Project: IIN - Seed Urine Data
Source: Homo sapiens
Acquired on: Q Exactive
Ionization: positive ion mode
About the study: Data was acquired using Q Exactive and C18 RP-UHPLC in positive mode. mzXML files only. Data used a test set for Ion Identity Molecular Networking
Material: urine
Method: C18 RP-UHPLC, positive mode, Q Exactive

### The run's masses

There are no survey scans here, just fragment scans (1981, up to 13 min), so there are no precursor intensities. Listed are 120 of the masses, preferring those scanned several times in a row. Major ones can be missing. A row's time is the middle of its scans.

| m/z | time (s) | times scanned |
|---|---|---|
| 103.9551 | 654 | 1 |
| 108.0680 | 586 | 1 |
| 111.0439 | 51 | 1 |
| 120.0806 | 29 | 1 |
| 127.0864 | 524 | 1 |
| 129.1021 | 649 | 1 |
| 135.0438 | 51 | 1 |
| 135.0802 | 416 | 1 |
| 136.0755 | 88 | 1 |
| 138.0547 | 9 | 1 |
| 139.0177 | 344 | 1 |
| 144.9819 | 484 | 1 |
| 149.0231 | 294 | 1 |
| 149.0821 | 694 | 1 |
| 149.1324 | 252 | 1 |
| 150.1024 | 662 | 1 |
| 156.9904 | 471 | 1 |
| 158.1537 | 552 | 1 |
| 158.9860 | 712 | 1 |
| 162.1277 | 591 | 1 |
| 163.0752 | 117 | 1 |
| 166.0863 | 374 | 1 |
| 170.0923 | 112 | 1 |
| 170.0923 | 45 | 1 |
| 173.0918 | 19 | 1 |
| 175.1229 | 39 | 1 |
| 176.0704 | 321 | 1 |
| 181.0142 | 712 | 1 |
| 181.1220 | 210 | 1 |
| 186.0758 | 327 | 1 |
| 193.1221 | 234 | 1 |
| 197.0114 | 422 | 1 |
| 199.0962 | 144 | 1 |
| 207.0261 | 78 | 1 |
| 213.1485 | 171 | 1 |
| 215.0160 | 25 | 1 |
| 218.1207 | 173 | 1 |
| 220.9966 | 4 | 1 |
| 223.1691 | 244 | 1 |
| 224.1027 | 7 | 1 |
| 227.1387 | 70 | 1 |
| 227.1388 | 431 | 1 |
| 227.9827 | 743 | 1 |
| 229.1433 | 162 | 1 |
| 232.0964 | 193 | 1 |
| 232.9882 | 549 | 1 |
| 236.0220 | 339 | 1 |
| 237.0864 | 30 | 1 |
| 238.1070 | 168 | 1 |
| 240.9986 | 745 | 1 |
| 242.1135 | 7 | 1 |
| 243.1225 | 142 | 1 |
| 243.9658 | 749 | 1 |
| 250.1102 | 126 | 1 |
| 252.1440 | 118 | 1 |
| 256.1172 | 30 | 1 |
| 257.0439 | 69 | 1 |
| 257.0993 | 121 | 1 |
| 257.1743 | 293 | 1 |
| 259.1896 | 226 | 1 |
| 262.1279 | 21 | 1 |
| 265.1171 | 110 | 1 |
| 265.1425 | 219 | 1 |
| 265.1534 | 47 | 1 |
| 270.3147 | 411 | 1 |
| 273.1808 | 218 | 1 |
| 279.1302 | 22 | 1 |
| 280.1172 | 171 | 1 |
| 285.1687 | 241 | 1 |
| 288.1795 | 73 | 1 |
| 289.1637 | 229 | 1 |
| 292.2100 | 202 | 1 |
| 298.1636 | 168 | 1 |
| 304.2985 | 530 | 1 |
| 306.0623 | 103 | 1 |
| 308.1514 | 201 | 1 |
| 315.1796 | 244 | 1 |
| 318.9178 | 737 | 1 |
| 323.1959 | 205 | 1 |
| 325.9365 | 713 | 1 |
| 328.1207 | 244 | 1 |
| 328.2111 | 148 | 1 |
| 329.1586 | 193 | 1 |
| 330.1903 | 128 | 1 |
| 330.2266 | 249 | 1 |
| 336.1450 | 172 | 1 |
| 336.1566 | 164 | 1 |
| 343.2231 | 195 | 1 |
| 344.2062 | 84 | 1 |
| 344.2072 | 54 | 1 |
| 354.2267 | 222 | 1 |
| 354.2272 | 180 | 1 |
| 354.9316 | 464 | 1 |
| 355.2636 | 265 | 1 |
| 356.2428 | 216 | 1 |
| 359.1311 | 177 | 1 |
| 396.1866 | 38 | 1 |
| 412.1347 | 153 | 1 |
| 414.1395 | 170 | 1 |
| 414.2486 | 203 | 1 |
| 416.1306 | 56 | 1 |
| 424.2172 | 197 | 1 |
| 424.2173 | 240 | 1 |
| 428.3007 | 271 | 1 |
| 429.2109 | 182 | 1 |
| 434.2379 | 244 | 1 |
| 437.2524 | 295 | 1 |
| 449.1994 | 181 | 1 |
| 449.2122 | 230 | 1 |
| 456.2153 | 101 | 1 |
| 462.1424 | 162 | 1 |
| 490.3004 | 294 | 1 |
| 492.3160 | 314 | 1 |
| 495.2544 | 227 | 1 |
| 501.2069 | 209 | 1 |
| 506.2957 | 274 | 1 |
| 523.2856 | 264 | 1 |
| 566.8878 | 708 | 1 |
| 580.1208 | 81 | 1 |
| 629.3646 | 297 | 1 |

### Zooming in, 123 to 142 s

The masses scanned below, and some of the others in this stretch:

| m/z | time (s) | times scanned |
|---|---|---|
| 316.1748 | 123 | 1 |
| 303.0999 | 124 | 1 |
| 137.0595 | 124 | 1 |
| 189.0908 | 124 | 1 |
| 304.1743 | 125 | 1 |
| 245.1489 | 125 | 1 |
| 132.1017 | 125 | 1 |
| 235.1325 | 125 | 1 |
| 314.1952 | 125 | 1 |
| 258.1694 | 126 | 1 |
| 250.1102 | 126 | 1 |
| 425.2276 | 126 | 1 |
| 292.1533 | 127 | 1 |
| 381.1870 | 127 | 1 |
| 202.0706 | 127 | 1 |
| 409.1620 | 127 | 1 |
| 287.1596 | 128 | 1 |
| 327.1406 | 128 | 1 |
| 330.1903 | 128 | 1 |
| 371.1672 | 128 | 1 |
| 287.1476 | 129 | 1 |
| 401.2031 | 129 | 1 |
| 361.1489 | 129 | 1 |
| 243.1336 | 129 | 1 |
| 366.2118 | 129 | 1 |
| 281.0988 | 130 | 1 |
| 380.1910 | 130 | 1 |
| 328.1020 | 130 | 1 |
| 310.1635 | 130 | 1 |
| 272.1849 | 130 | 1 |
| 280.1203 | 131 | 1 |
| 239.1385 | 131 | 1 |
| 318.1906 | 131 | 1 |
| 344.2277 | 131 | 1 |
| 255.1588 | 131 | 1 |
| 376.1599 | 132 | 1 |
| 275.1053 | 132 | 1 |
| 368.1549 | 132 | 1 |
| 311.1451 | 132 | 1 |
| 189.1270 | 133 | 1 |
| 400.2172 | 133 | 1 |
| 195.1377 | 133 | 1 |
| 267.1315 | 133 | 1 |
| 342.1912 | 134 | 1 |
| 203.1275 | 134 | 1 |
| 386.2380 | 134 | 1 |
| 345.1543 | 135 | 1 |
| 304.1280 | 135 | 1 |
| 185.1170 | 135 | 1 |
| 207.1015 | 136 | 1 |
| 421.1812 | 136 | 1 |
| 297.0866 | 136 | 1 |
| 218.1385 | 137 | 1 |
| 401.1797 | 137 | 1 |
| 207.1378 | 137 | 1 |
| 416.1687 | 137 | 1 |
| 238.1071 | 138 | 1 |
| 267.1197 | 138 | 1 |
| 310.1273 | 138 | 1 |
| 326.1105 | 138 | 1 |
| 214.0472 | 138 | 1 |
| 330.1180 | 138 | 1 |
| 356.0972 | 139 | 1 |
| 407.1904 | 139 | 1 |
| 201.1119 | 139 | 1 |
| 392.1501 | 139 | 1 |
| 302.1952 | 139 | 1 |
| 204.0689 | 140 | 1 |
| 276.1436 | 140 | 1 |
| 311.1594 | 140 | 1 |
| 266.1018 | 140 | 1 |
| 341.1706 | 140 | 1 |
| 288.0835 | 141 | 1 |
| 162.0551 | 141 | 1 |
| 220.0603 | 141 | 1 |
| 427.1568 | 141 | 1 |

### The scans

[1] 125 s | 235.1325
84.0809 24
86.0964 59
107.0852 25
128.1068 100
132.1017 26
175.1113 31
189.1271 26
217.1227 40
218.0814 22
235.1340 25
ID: Precursor loses H2O to 217.1227, CH2O2 to 189.1271, C2H4O2 to 175.1113. By mass alone: 107.0852 C8H11+, 86.0964 C5H12N+, 84.0809 C5H10N+.

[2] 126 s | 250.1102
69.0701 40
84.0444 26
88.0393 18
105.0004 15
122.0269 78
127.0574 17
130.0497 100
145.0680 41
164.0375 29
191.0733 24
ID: C10H20NO4S+; most likely C10H19NO4S as [M+H]+. No structure assigned. Estimated probability 0.94. Class: Carboxylic acids and derivatives.
Peak assignments:
  69.0701 C5H9+
  84.0444 C4H6NO+
  88.0393 C3H6NO2+
  105.0004 C3H5O2S+
  122.0269 C3H8NO2S+
  127.0574 C7H11S+
  130.0497 C5H8NO3+
  145.0680 C7H13OS+
  164.0375 C5H10NO3S+ (C5H10O lost)
  191.0733 C8H15O3S+ (C2H5NO lost)

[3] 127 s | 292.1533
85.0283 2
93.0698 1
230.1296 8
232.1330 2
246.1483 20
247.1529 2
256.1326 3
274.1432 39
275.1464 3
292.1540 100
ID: C16H22NO4+; most likely C16H21NO4 as [M+H]+. No structure assigned. Estimated probability 0.83.
Peak assignments:
  230.1296 C15H18O2+•
  246.1483 C15H20NO2+ (CH2O2 lost)
  256.1326 C16H18NO2+ (2 H2O lost)
  274.1432 C16H20NO3+ (H2O lost)
  292.1540 C16H22NO4+ precursor
Chance of each structure for C16H21NO4 [M+H]+:
  0.21 O=C1CC2CC3C(=O)C4(O)N5CCCC13C4(C2)C(O)CC5
  0.04 O=C1C=C2C(O)(CCCN3CCC4=CCC(O)CC423)CO1
  0.75 other

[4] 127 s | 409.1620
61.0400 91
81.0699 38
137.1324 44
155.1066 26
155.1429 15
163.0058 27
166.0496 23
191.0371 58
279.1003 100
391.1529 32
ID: C16H29N2O8S+; most likely C16H28N2O8S as [M+H]+. No structure assigned. Estimated probability 0.91.
Peak assignments:
  81.0699 C6H9+
  137.1324 C10H17+
  155.1066 C9H15O2+
  155.1429 C10H19O+
  163.0058 C5H7O4S+
  166.0496 C8H8NO3+
  191.0371 C7H11O4S+
  279.1003 C10H19N2O5S+
  391.1529 C16H27N2O7S+ (H2O lost)

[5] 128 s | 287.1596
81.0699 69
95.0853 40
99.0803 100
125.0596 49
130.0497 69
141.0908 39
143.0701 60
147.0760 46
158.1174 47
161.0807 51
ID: C13H23N2O5+; most likely C13H22N2O5 as [M+H]+. No structure assigned. Estimated probability 0.94. Class: Carboxylic acids and derivatives.
Peak assignments:
  81.0699 C6H9+
  95.0853 C7H11+
  99.0803 C6H11O+
  125.0596 C7H9O2+
  130.0497 C5H8NO3+
  141.0908 C8H13O2+
  143.0701 C7H11O3+
  147.0760 C5H11N2O3+
  158.1174 C8H16NO2+
  161.0807 C7H13O4+

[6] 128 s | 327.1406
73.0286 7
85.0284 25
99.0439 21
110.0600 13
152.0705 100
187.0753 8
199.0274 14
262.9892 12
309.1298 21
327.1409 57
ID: Tentative composition C14H24NaO7+. This spectrum alone may not be enough to confirm it. Some main peaks are unassigned, so the spectrum may be mixed.

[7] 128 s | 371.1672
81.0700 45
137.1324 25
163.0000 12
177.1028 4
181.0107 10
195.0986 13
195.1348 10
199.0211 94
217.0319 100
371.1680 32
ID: C16H28NaO8+; most likely C16H28O8 as [M+Na]+. No structure assigned. Estimated probability 0.94.
Peak assignments:
  81.0700 C6H9+
  137.1324 C10H17+
  181.0107 C6H6NaO5+
  195.0986 C9H16NaO3+
  195.1348 C10H20NaO2+
  199.0211 C6H8NaO6+
  217.0319 C6H10NaO7+
  371.1680 C16H28NaO8+ precursor

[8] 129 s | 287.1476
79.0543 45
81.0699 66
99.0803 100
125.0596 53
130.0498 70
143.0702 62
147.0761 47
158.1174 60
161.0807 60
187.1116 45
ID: By mass alone: 158.1174 C8H16NO2+, 143.0702 C7H11O3+, 125.0596 C7H9O2+, 99.0803 C6H11O+, 81.0699 C6H9+, 79.0543 C6H7+.

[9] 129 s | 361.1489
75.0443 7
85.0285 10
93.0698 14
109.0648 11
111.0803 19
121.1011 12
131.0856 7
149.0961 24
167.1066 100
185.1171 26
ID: Ion formula C16H25O9+; adduct and structure open. Estimated probability 0.94.
Peak assignments:
  75.0443 C3H7O2+
  85.0285 C4H5O2+
  93.0698 C7H9+
  109.0648 C7H9O+
  111.0803 C7H11O+
  121.1011 C9H13+
  131.0856 C10H11+
  149.0961 C10H13O+
  167.1066 C10H15O2+
  185.1171 C10H17O3+

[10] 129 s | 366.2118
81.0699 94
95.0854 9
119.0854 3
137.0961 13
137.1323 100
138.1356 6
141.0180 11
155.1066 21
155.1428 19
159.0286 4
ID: Comes out with scan 7, and together they fit one molecule, C16H28O8, as [M+Na]+ there and [M+NH4]+ here. The ion is then C16H32NO8+.
Peak assignments:
  81.0699 C6H9+
  95.0854 C7H11+
  137.0961 C9H13O+
  137.1323 C10H17+
  141.0180 C6H5O4+
  155.1066 C9H15O2+
  155.1428 C10H19O+

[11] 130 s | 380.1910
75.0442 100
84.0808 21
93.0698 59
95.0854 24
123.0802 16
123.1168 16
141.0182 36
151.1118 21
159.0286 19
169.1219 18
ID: Ion formula C16H30NO9+; adduct and structure open. Estimated probability 0.99.
Peak assignments:
  75.0442 C3H7O2+
  93.0698 C7H9+
  95.0854 C7H11+
  123.0802 C8H11O+
  123.1168 C9H15+
  141.0182 C6H5O4+
  151.1118 C10H15O+
  159.0286 C6H7O5+
  169.1219 C10H17O2+

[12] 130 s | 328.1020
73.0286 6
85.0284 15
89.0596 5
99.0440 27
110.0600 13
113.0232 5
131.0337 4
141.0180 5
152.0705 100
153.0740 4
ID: Tentative: Acetaminophen glucuronide (C14H17NO8, [M+H]+), c1(NC(C)=O)ccc(OC2OC(C(=O)O)C(O)C(O)C2O)cc1, or a close isomer. (Organooxygen compounds).
Peak assignments:
  73.0286 C3H5O2+
  85.0284 C4H5O2+
  110.0600 C6H8NO+
  113.0232 C5H5O3+
  131.0337 C5H7O4+
  141.0180 C6H5O4+
  152.0705 C8H10NO2+

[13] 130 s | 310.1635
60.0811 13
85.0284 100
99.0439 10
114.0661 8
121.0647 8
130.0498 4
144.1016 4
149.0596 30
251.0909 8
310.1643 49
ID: Ion formula C16H24NO5+; adduct and structure open. Estimated probability 0.94.
Peak assignments:
  60.0811 C3H10N+
  85.0284 C4H5O2+
  99.0439 C5H7O2+
  121.0647 C8H9O+
  130.0498 C5H8NO3+
  149.0596 C9H9O2+
  251.0909 C13H15O5+ (C3H9N lost)
  310.1643 C16H24NO5+ precursor

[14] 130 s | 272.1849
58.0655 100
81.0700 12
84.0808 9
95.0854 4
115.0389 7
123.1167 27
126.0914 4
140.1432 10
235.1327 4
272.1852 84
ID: C14H26NO4+; most likely C14H25NO4 as [M+H]+. No structure assigned. Estimated probability 0.94. Class: Fatty Acyls.
Peak assignments:
  58.0655 C3H8N+
  81.0700 C6H9+
  84.0808 C5H10N+
  95.0854 C7H11+
  115.0389 C5H7O3+
  123.1167 C9H15+
  140.1432 C9H18N+
  272.1852 C14H26NO4+ precursor
Chance of each structure for C14H25NO4 [M+H]+:
  0.25 COC(=O)CCC(=O)OC1CC(C)(C)NC(C)(C)C1
  0.23 CC1(C)CC(OC(=O)CCCC(=O)O)CC(C)(C)N1
  0.04 CC(CC(=O)OC1CC(C)(C)NC(C)(C)C1)C(=O)O
  0.48 other

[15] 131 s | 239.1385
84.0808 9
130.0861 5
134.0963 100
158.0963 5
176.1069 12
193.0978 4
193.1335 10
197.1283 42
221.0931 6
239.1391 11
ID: C12H19N2O3+; most likely C12H18N2O3 as [M+H]+. No structure assigned. Estimated probability 0.99. Class: Carboxylic acids and derivatives.
Peak assignments:
  84.0808 C5H10N+
  130.0861 C6H12NO2+
  134.0963 C9H12N+
  158.0963 C11H12N+
  176.1069 C11H14NO+ (CH5NO2 lost)
  193.1335 C11H17N2O+ (CH2O2 lost)
  197.1283 C10H17N2O2+ (C2H2O lost)
  239.1391 C12H19N2O3+ precursor
Chance of each structure for C12H18N2O3 [M+H]+:
  0.13 CC(=O)NC(CCCCn1cccc1)C(=O)O (in silico)
  0.06 CC(=O)c1cccn1CCCCC(N)C(=O)O (in silico)
  0.81 other

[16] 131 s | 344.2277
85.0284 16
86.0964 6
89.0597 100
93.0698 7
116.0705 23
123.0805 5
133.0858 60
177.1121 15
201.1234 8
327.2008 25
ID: Ion formula C14H34NO8+; adduct and structure open. Estimated probability 1.00.
Peak assignments:
  85.0284 C4H5O2+
  89.0597 C4H9O2+
  93.0698 C7H9+
  123.0805 C8H11O+
  133.0858 C6H13O3+
  177.1121 C8H17O4+
  327.2008 C14H31O8+ (NH3 lost)

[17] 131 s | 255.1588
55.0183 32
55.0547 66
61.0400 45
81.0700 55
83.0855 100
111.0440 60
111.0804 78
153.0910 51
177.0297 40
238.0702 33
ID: Ion formula C14H23O4+; adduct and structure open. Estimated probability 0.97.
Peak assignments:
  55.0183 C3H3O+
  55.0547 C4H7+
  81.0700 C6H9+
  83.0855 C6H11+
  111.0440 C6H7O2+
  111.0804 C7H11O+
  153.0910 C9H13O2+

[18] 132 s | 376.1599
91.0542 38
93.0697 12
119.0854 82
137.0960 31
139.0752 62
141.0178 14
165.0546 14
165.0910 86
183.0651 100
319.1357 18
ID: C16H26NO9+; most likely C16H22O9 as [M+NH4]+. No structure assigned. Estimated probability 0.95.
Peak assignments:
  91.0542 C7H7+
  93.0697 C7H9+
  119.0854 C9H11+
  137.0960 C9H13O+
  139.0752 C8H11O2+
  141.0178 C6H5O4+
  165.0546 C9H9O3+
  165.0910 C10H13O2+
  183.0651 C9H11O4+

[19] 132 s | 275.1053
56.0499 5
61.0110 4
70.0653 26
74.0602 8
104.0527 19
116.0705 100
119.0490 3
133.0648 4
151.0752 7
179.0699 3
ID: C11H19N2O4S+; most likely C11H18N2O4S as [M+H]+. No structure assigned. Estimated probability 0.98. Class: Carboxylic acids and derivatives.
Peak assignments:
  56.0499 C3H6N+
  70.0653 C4H8N+
  74.0602 C3H8NO+
  104.0527 C4H10NS+
  116.0705 C5H10NO2+
  151.0752 C9H11O2+
Chance of each structure for C11H18N2O4S [M+H]+:
  0.23 CSCCC(NC=O)C(=O)N1CCCC1C(=O)O (in silico)
  0.77 other

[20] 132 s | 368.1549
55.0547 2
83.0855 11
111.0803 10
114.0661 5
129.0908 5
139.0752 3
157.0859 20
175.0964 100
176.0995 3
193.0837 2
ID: C14H26NO10+; most likely C14H22O10 as [M+NH4]+. No structure assigned. Estimated probability 0.99.
Peak assignments:
  83.0855 C6H11+
  111.0803 C7H11O+
  129.0908 C7H13O2+
  157.0859 C8H13O3+
  175.0964 C8H15O4+
Chance of each structure for C14H22O10 [M+NH4]+:
  0.16 O=C(O)CCCCCCC(=O)OC1OC(C(=O)O)C(O)C(O)C1O (in silico)
  0.84 other

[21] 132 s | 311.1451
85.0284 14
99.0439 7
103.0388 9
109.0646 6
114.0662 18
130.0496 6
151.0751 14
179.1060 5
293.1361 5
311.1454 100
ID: By mass alone: 130.0496 C5H8NO3+, 114.0662 C4H8N3O+, 103.0388 C4H7O3+, 99.0439 C5H7O2+, 85.0284 C4H5O2+. Candidate ion formulas, none certain: C12H19N6O4+ 0.43.

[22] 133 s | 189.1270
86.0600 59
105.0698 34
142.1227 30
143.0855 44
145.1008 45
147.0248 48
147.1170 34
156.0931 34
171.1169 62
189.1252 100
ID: Precursor loses H2O to 171.1169, C2H2O to 147.1170, C2H6O to 143.0855. By mass alone: 171.1169 C13H15+, 147.1170 C11H15+, 145.1008 C11H13+, 143.0855 C11H11+, 105.0698 C8H9+.

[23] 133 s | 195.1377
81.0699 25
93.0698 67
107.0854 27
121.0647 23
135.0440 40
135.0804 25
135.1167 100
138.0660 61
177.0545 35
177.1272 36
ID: Precursor loses H2O to 177.1272, C2H4O2 to 135.1167. By mass alone: 138.0660 C6H8N3O+, 135.1167 C10H15+, 135.0804 C9H11O+, 121.0647 C8H9O+, 107.0854 C8H11+, 93.0698 C7H9+, 81.0699 C6H9+.

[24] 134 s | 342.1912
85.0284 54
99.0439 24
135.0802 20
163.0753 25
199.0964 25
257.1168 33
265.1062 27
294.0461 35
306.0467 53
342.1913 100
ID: Level 3: CAR 10:3;O2 | C17H27NO6 | [M+H]+.
Peak assignments:
  85.0284 C4H5O2+
  99.0439 C5H7O2+
  135.0802 C9H11O+
  163.0753 C10H11O2+
  199.0964 C10H15O4+
  257.1168 C16H17O3+
  265.1062 C14H17O5+
  342.1913 C17H28NO6+ precursor

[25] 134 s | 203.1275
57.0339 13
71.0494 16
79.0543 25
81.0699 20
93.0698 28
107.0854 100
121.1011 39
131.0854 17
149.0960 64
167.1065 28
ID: C10H19O4+; most likely C10H18O4 as [M+H]+. No structure assigned. Estimated probability 0.96.
Peak assignments:
  57.0339 C3H5O+
  71.0494 C4H7O+
  79.0543 C6H7+
  81.0699 C6H9+
  93.0698 C7H9+
  107.0854 C8H11+
  121.1011 C9H13+
  131.0854 C10H11+
  149.0960 C10H13O+ (3 H2O lost)
  167.1065 C10H15O2+ (2 H2O lost)

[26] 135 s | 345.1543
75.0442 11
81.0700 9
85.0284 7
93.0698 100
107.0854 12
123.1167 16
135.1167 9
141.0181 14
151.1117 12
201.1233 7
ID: Tentative composition C16H25O8+. Estimated probability 0.83.
Peak assignments:
  75.0442 C3H7O2+
  81.0700 C6H9+
  85.0284 C4H5O2+
  93.0698 C7H9+
  107.0854 C8H11+
  123.1167 C9H15+
  135.1167 C10H15+
  141.0181 C6H5O4+
  151.1117 C10H15O+

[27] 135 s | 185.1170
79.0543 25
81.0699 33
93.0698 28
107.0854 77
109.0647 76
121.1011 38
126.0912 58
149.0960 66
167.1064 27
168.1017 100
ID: Elutes with scan 25, and the two masses fit one molecule, C10H18O4, as [M+H]+ there and [M+H-H2O]+ here. That would make the ion C10H17O3+.
Peak assignments:
  79.0543 C6H7+
  81.0699 C6H9+
  93.0698 C7H9+ (C3H8O3 lost)
  107.0854 C8H11+ (C2H6O3 lost)
  109.0647 C7H9O+ (C3H8O2 lost)
  121.1011 C9H13+ (CH2O2 + H2O lost)
  149.0960 C10H13O+ (2 H2O lost)
  167.1064 C10H15O2+ (H2O lost)

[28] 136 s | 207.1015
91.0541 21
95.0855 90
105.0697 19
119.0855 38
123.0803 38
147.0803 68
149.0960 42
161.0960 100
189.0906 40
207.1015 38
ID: Ion formula C12H15O3+; adduct and structure open. Estimated probability 0.99.
Peak assignments:
  91.0541 C7H7+
  95.0855 C7H11+
  105.0697 C8H9+
  119.0855 C9H11+ (C3H4O3 lost)
  123.0803 C8H11O+ (C4H4O2 lost)
  147.0803 C10H11O+ (C2H4O2 lost)
  149.0960 C10H13O+ (C2H2O2 lost)
  161.0960 C11H13O+ (CH2O2 lost)
  189.0906 C12H13O2+ (H2O lost)
  207.1015 C12H15O3+ precursor

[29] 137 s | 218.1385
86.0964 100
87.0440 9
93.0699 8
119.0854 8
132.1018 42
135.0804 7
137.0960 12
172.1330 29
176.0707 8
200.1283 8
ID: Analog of C4:0 N-Acyl Leucine (CCCC(=O)NC(CC(C)C)C(=O)O); mass difference +15.9949, +O. Ion C10H20NO4+, neutral C10H19NO4. The formula is firmer than the structure.
Peak assignments:
  86.0964 C5H12N+
  87.0440 C4H7O2+
  93.0699 C7H9+
  119.0854 C9H11+
  132.1018 C6H14NO2+ (C4H6O2 lost)
  135.0804 C9H11O+
  137.0960 C9H13O+
  172.1330 C9H18NO2+ (CH2O2 lost)

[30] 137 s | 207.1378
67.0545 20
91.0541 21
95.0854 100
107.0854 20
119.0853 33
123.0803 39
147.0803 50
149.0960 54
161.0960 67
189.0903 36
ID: Ion formula C13H19O2+; adduct and structure open. Estimated probability 1.00.
Peak assignments:
  67.0545 C5H7+
  91.0541 C7H7+
  95.0854 C7H11+
  107.0854 C8H11+
  119.0853 C9H11+ (C4H8O2 lost)
  123.0803 C8H11O+ (C5H8O lost)
  147.0803 C10H11O+ (C3H8O lost)
  149.0960 C10H13O+ (C3H6O lost)
  161.0960 C11H13O+ (C2H6O lost)

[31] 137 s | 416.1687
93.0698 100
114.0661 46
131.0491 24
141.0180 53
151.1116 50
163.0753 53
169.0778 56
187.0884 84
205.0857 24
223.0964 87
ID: By mass alone: 151.1116 C10H15O+, 114.0661 C4H8N3O+, 93.0698 C7H9+.

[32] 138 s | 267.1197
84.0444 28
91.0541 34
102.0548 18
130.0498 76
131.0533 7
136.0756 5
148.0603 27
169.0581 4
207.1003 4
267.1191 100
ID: Ion formula C12H20NaO5+; adduct and structure open. Another ion of the same compound would help confirm this. Some main peaks are unassigned, so the spectrum may be mixed.

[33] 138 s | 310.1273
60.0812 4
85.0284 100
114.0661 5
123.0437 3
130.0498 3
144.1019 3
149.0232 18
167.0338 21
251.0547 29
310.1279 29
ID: Ion formula C15H20NO6+; adduct and structure open. Estimated probability 0.94.
Peak assignments:
  85.0284 C4H5O2+
  149.0232 C8H5O3+
  167.0338 C8H7O4+
  251.0547 C12H11O6+ (C3H9N lost)
  310.1279 C15H20NO6+ precursor

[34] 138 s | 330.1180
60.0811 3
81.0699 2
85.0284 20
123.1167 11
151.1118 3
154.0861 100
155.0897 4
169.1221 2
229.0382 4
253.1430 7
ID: C14H20NO8+; most likely C14H19NO8 as [M+H]+. No structure assigned. Estimated probability 0.92.
Peak assignments:
  85.0284 C4H5O2+
  123.1167 C9H15+
  154.0861 C8H12NO2+

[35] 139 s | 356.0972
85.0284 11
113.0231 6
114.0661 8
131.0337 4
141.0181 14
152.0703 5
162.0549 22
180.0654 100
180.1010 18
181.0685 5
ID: Ion formula C15H18NO9+; adduct and structure open. Estimated probability 1.00. Class: Organooxygen compounds.
Peak assignments:
  85.0284 C4H5O2+
  113.0231 C5H5O3+
  131.0337 C5H7O4+
  141.0181 C6H5O4+
  152.0703 C8H10NO2+
  162.0549 C9H8NO2+
  180.0654 C9H10NO3+
  180.1010 C10H14NO2+

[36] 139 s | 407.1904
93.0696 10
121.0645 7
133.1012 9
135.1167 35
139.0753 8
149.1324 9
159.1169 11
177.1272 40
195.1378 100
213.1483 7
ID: Ion formula C18H31O10+; adduct and structure open. Estimated probability 0.94.
Peak assignments:
  93.0696 C7H9+
  121.0645 C8H9O+
  133.1012 C10H13+
  135.1167 C10H15+
  139.0753 C8H11O2+
  149.1324 C11H17+
  159.1169 C12H15+
  177.1272 C12H17O+
  195.1378 C12H19O2+
  213.1483 C12H21O3+

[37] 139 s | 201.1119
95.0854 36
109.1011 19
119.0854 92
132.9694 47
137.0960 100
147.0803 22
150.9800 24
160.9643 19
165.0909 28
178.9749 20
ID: C10H17O4+; most likely C10H16O4 as [M+H]+. No structure assigned. Estimated probability 0.93.
Peak assignments:
  95.0854 C7H11+
  109.1011 C8H13+ (C2H4O4 lost)
  119.0854 C9H11+
  137.0960 C9H13O+ (CH2O2 + H2O lost)
  147.0803 C10H11O+ (3 H2O lost)
  165.0909 C10H13O2+ (2 H2O lost)

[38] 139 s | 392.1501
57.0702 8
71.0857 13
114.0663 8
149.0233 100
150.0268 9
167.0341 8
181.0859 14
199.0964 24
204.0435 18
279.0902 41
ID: By mass alone: 71.0857 C5H11+, 57.0702 C4H9+.

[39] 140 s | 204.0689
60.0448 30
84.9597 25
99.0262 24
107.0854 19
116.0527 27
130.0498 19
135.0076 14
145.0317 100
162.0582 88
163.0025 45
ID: C8H14NO3S+; most likely C8H13NO3S as [M+H]+. No structure assigned. Estimated probability 0.94. Class: Carboxylic acids and derivatives.
Peak assignments:
  60.0448 C2H6NO+
  99.0262 C5H7S+
  107.0854 C8H11+ (H3NO3S lost)
  116.0527 C5H10NS+ (C3H4O3 lost)
  130.0498 C5H8NO3+ (C3H6S lost)
  145.0317 C6H9O2S+ (C2H5NO lost)
  162.0582 C6H12NO2S+ (C2H2O lost)
Chance of each structure for C8H13NO3S [M+H]+:
  0.18 3-acetyl-2-ethyl-1,3-thiazolidine-4-carboxylic acid, CCC1SCC(C(=O)O)N1C(C)=O
  0.12 N-acetyl-S-allylcysteine, C=CCSCC(NC(C)=O)C(=O)O
  0.70 other

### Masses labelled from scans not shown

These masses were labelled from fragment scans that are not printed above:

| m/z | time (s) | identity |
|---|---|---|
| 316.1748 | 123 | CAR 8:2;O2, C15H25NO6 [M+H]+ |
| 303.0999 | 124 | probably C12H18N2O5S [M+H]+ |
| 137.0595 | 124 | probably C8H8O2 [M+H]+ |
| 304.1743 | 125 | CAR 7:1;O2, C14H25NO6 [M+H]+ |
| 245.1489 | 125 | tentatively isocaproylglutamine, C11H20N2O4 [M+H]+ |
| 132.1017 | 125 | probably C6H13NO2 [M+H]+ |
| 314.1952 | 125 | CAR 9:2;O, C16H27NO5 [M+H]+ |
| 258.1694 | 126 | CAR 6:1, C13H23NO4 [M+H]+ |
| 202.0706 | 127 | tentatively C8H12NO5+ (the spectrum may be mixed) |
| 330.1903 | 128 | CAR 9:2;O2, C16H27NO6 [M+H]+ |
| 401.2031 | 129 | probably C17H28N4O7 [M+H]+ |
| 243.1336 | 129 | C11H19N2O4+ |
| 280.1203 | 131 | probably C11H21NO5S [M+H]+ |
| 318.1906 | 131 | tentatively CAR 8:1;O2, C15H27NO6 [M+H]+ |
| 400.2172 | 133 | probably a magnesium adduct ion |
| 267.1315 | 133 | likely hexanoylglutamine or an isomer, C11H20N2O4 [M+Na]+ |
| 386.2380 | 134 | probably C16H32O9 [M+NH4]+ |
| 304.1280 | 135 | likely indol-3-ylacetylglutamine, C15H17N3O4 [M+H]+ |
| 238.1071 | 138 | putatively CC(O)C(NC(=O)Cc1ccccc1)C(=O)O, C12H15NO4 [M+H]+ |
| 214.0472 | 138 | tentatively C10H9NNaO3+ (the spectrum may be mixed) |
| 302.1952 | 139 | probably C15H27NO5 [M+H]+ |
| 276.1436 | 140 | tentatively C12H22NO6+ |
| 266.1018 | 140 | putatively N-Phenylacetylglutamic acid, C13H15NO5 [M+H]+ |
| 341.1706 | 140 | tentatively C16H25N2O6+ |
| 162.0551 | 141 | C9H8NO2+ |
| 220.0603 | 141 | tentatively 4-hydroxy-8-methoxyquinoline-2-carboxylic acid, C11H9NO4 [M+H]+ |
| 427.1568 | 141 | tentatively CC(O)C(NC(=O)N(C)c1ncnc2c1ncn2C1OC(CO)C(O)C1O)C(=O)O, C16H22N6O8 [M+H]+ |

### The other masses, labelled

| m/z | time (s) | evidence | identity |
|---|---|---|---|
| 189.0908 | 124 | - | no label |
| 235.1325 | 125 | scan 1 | no label |
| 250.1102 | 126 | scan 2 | probably C10H19NO4S [M+H]+ |
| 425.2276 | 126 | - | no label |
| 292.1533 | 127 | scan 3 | probably C16H21NO4 [M+H]+ |
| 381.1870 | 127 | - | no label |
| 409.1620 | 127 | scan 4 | probably C16H28N2O8S [M+H]+ |
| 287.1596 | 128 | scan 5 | probably C13H22N2O5 [M+H]+ |
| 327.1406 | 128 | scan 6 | tentatively C14H24NaO7+ (the spectrum may be mixed) |
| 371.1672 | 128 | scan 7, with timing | probably [M+Na]+ of the molecule that gives 366.2118 (C16H28O8) |
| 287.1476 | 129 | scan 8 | no label |
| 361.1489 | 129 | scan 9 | C16H25O9+ |
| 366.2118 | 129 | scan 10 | probably C16H28O8 [M+NH4]+ |
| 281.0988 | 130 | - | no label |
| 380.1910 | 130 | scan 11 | C16H30NO9+ |
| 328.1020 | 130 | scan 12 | tentatively Acetaminophen glucuronide or an isomer, C14H17NO8 [M+H]+ |
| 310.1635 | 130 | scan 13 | C16H24NO5+ |
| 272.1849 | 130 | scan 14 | probably C14H25NO4 [M+H]+ |
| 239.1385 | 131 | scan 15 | probably C12H18N2O3 [M+H]+ |
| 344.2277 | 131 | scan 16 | C14H34NO8+ |
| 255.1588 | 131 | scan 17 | C14H23O4+ |
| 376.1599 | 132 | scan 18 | probably C16H22O9 [M+NH4]+ |
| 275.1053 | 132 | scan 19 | probably C11H18N2O4S [M+H]+ |
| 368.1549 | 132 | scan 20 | probably C14H22O10 [M+NH4]+ |
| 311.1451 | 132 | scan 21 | no label |
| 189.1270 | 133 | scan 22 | no label |
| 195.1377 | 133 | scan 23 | no label |
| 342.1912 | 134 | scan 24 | CAR 10:3;O2, C17H27NO6 [M+H]+ |
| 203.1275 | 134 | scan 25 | probably C10H18O4 [M+H]+ |
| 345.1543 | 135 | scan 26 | tentatively C16H25O8+ |
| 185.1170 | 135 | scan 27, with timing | probably [M+H-H2O]+ of the molecule that gives 203.1275 (C10H18O4) |
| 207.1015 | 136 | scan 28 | C12H15O3+ |
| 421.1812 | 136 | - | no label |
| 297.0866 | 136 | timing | probably [M+Na]+ of the molecule that gives 275.1053 (C11H18N2O4S) |
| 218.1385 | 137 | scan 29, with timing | probably [M+NH4]+ of the molecule that gives 201.1119 (C10H16O4) |
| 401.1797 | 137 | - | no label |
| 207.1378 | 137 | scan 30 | C13H19O2+ |
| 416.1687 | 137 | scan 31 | no label |
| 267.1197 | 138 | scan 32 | probably C12H20NaO5+ (the spectrum may be mixed) |
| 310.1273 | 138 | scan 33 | C15H20NO6+ |
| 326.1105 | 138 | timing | probably [M+Na]+ of the molecule that gives 304.1280 (likely indol-3-ylacetylglutamine) |
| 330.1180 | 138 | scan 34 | probably C14H19NO8 [M+H]+ |
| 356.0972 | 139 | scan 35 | C15H18NO9+ |
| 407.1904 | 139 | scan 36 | C18H31O10+ |
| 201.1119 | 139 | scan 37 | probably C10H16O4 [M+H]+ |
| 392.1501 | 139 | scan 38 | no label |
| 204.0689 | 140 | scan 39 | probably C8H13NO3S [M+H]+ |
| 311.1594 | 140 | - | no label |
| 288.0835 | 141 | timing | probably [M+Na]+ of the molecule that gives 266.1018 (putatively N-Phenylacetylglutamic acid) |

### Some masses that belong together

- At 129 s, 2 masses probably come from one molecule, C16H28O8: 366.2118 [M+NH4]+ and 371.1672 [M+Na]+.
- At 132 s, 2 masses probably come from one molecule, C11H18N2O4S: 275.1053 [M+H]+ and 297.0866 [M+Na]+.
- At 134 s, 2 masses probably come from one molecule, C10H18O4: 203.1275 [M+H]+ and 185.1170 [M+H-H2O]+.
- At 135 s, 2 masses probably come from one molecule, likely indol-3-ylacetylglutamine (C15H17N3O4): 304.1280 [M+H]+ and 326.1105 [M+Na]+.
- At 139 s, 2 masses probably come from one molecule, C10H16O4: 201.1119 [M+H]+ and 218.1385 [M+NH4]+.
- At 140 s, 2 masses probably come from one molecule, putatively N-Phenylacetylglutamic acid (C13H15NO5): 266.1018 [M+H]+ and 288.0835 [M+Na]+.